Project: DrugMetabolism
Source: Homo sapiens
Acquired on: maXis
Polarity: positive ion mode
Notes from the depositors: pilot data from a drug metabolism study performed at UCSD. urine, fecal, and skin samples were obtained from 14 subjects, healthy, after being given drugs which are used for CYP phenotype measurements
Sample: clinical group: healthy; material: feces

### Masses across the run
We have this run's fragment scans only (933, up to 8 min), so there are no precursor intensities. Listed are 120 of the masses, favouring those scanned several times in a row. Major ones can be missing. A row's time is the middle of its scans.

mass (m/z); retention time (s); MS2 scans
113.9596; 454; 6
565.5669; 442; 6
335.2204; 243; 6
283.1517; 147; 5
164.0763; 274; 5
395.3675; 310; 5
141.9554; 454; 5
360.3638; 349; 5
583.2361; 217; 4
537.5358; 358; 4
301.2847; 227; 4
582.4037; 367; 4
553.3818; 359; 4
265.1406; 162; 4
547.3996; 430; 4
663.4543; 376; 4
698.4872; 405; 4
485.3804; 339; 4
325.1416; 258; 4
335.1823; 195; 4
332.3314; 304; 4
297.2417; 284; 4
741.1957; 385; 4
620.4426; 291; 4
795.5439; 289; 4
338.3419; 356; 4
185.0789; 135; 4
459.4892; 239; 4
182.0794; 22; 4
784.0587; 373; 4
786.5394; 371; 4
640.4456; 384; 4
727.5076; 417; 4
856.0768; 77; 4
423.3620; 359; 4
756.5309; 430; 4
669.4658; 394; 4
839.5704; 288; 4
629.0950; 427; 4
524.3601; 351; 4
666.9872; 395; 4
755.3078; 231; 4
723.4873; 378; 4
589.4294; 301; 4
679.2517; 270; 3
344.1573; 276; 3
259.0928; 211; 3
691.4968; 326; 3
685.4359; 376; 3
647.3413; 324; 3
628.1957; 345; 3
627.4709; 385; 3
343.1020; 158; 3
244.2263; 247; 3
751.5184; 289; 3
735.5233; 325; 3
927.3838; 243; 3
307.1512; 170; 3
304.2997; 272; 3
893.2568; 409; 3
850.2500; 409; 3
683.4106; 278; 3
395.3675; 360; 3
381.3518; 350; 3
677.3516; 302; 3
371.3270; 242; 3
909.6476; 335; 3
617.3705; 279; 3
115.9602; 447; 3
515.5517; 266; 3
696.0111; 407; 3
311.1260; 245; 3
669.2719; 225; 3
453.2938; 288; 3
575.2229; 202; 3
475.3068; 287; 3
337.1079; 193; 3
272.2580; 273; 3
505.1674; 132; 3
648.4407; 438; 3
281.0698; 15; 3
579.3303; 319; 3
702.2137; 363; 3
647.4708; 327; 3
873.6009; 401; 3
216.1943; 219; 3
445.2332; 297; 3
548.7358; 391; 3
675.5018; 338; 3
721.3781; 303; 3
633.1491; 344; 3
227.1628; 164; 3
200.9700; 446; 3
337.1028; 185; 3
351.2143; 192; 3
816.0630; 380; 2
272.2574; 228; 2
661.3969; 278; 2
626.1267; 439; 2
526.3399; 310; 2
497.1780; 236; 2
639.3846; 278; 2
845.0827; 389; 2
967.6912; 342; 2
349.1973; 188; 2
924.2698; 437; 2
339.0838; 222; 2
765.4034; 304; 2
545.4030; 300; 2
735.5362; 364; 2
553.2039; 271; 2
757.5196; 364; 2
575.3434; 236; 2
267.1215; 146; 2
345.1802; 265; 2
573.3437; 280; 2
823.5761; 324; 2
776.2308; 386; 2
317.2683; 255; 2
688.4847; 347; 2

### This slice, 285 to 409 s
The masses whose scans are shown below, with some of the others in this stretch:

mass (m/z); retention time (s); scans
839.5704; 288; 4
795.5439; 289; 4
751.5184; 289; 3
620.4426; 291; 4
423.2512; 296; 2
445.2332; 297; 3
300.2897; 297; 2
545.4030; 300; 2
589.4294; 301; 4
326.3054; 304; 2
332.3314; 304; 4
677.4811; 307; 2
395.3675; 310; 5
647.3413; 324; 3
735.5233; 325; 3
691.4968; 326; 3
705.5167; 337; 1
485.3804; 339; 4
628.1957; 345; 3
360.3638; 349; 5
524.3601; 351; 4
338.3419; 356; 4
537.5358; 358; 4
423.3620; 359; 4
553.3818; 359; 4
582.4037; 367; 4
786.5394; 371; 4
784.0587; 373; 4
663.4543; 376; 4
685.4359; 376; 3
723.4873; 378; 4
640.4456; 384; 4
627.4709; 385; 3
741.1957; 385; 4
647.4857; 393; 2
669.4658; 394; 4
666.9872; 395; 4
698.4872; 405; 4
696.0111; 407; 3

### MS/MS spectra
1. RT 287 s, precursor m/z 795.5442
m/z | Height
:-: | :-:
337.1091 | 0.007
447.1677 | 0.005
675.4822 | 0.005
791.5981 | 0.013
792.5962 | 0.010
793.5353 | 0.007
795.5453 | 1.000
Best ion formula, uncertain: C39H80NaO14+. Another ion of the same compound would help confirm this.

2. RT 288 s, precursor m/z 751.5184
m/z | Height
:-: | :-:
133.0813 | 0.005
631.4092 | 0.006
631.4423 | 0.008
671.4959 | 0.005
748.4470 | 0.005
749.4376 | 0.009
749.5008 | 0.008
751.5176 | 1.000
The ion is C37H76NaO13+. Another ion of the same compound would help confirm this.

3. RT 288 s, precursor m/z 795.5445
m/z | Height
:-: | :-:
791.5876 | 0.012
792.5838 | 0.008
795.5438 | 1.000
Best ion formula, uncertain: C39H80NaO14+. Another ion of the same compound would help confirm this.

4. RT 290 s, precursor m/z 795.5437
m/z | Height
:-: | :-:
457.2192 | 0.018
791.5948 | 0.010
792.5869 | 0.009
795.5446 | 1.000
Best ion formula, uncertain: C39H80NaO14+. Another ion of the same compound would help confirm this.

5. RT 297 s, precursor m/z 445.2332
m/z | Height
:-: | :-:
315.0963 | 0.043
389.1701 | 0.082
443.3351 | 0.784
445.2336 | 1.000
Best ion formula, uncertain: C20H39NaO7P+.

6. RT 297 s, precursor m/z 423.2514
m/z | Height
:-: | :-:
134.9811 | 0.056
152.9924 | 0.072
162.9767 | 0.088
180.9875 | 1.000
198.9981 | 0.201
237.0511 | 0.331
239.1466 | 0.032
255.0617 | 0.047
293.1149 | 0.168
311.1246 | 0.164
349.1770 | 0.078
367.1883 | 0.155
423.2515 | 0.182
[M+H]+ of C20H39O7P, probably dibutyl 2-dibutoxyphosphorylbutanedioate, CCCCOC(=O)CC(C(=O)OCCCC)P(=O)(OCCCC)OCCCC. (p = 0.76).
Possible structures for C20H39O7P [M+H]+ (probability): dibutyl 2-dibutoxyphosphorylbutanedioate, CCCCOC(=O)CC(C(=O)OCCCC)P(=O)(OCCCC)OCCCC 76%; something else 24%
Peaks: 423.2515: C20H40O7P+ (precursor); 367.1883: C16H32O7P+ (loss of C4H8); 349.1770: C16H30O6P+ (loss of C4H10O); 311.1246: C12H24O7P+; 293.1149: C12H22O6P+; 255.0617: C8H16O7P+; 237.0511: C8H14O6P+; 198.9981: C4H8O7P+; 180.9875: C4H6O6P+; 162.9767: C4H4O5P+; 152.9924: C3H6O5P+

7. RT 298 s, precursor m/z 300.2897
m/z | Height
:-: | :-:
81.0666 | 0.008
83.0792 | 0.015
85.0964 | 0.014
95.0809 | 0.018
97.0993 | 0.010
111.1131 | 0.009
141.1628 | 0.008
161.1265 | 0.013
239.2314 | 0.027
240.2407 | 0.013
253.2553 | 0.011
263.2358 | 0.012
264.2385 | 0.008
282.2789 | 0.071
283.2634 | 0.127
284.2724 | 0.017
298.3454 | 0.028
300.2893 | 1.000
C18H38NO2+; most likely C18H37NO2 as [M+H]+. No structure assigned. (p = 0.91).
Peaks: 300.2893: C18H38NO2+ (precursor); 283.2634: C18H35O2+ (loss of NH3); 282.2789: C18H36NO+ (loss of H2O); 141.1628: C10H21+; 97.0993: C7H13+

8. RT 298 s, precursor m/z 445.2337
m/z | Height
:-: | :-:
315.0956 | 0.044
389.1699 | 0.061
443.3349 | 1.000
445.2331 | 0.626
Elutes with scan 6, and the two masses fit one molecule, C20H39O7P, as [M+H]+ there and [M+Na]+ here. The ion is then C20H39NaO7P+.

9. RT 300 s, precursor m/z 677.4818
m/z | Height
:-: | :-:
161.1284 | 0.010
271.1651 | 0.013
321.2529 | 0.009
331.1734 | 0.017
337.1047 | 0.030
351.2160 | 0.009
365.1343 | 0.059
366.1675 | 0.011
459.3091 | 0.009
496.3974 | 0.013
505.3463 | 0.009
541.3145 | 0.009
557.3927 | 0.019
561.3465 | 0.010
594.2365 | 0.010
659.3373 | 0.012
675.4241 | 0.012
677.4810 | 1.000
The ion is C34H70NaO11+. Another ion of the same compound would help confirm this.

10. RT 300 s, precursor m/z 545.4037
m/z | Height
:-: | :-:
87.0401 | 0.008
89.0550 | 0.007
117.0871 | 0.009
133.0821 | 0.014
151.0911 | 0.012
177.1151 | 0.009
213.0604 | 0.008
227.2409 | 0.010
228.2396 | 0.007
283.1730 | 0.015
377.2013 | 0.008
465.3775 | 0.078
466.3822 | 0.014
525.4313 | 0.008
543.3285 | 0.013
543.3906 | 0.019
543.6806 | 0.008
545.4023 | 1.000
The ion is C28H58NaO8+. Another ion of the same compound would help confirm this.

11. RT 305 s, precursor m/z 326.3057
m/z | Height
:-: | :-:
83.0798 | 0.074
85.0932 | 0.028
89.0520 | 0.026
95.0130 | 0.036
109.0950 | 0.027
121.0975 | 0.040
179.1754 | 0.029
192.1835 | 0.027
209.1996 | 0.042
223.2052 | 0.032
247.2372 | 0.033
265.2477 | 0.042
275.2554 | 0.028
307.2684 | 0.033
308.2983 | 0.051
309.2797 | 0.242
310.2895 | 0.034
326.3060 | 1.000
The ion is C20H40NO2+.

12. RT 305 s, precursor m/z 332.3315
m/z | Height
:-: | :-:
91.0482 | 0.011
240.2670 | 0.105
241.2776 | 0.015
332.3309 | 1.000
Likely Benzyl-dimethyl-tetradecylammonium, CCCCCCCCCCCCCC[N+](C)(C)Cc1ccccc1 or a close isomer (C23H42N, [M]+). (p = 0.71). Likely class: Benzene and substituted derivatives.
Peaks: 332.3309: C23H42N+ (precursor); 240.2670: C16H34N+ (loss of C7H8)

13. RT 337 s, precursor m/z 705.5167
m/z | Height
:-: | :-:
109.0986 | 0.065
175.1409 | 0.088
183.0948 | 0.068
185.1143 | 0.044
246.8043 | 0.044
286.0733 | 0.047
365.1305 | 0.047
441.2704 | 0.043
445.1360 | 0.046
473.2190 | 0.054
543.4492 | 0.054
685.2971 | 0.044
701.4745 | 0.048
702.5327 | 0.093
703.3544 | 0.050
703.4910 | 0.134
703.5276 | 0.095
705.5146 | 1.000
Best ion formula, uncertain: C36H74NaO11+. Another ion of the same compound would help confirm this.

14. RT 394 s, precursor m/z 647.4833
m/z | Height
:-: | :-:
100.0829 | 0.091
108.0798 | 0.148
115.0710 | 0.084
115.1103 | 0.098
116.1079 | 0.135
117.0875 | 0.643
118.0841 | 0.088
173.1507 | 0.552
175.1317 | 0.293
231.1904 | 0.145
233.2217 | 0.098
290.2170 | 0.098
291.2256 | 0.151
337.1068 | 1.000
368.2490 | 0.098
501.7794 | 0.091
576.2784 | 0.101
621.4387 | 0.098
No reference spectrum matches. No confident formula. Fragments with one fitting formula: 118.0841 C5H12NO2+, 116.1079 C6H14NO+.

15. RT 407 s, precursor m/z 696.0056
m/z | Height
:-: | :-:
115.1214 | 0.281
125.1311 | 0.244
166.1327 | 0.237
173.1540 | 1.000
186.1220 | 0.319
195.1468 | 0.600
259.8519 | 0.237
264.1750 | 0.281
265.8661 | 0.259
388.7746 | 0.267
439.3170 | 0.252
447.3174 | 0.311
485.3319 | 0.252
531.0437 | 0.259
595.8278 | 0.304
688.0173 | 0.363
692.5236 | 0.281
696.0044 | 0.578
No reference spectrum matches. No confident formula. Fragments with one fitting formula: 125.1311 C9H17+, 115.1214 C6H15N2+.

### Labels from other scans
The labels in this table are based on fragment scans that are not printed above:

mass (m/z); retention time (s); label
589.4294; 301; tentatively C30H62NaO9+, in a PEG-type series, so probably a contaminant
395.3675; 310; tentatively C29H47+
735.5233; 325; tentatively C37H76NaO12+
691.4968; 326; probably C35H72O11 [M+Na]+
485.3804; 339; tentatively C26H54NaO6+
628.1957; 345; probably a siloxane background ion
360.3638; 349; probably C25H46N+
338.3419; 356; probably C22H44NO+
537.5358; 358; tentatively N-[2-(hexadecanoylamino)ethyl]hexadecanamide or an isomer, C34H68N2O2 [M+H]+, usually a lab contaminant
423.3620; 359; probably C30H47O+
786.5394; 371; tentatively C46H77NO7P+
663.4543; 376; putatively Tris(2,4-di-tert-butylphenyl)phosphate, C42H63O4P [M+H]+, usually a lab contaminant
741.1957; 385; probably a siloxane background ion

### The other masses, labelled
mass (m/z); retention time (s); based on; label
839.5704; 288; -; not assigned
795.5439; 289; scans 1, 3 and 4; tentatively C39H80NaO14+
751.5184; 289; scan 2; probably C37H76NaO13+
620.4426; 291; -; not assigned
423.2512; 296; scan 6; likely dibutyl 2-dibutoxyphosphorylbutanedioate, C20H39O7P [M+H]+, usually a lab contaminant
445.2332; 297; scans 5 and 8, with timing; probably [M+Na]+ of the molecule that gives 423.2512 (likely dibutyl 2-dibutoxyphosphorylbutanedioate), usually a lab contaminant
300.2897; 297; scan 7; probably C18H37NO2 [M+H]+
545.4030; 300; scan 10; probably C28H58NaO8+, in a PEG-type series, so probably a contaminant
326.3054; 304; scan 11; probably C20H40NO2+
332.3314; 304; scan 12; likely Benzyl-dimethyl-tetradecylammonium or an isomer, C23H42N [M]+, usually a lab contaminant
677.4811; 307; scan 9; probably C34H70NaO11+, in a PEG-type series, so probably a contaminant
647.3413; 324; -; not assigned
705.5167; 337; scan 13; tentatively C36H74NaO11+
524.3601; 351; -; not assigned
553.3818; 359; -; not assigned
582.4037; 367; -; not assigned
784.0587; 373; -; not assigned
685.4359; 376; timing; probably [M+Na]+ of the molecule that gives 663.4543 (putatively Tris(2,4-di-tert-butylphenyl)phosphate), usually a lab contaminant
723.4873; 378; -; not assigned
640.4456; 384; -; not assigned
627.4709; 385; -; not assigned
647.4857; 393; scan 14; not assigned
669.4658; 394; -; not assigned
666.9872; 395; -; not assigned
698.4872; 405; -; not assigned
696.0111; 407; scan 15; not assigned

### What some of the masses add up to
- At 296 s, 2 masses probably come from one molecule, likely dibutyl 2-dibutoxyphosphorylbutanedioate (C20H39O7P), usually a lab contaminant: 423.2512 [M+H]+ and 445.2332 [M+Na]+.
- At 376 s, 2 masses probably come from one molecule, putatively Tris(2,4-di-tert-butylphenyl)phosphate (C42H63O4P), usually a lab contaminant: 663.4543 [M+H]+ and 685.4359 [M+Na]+.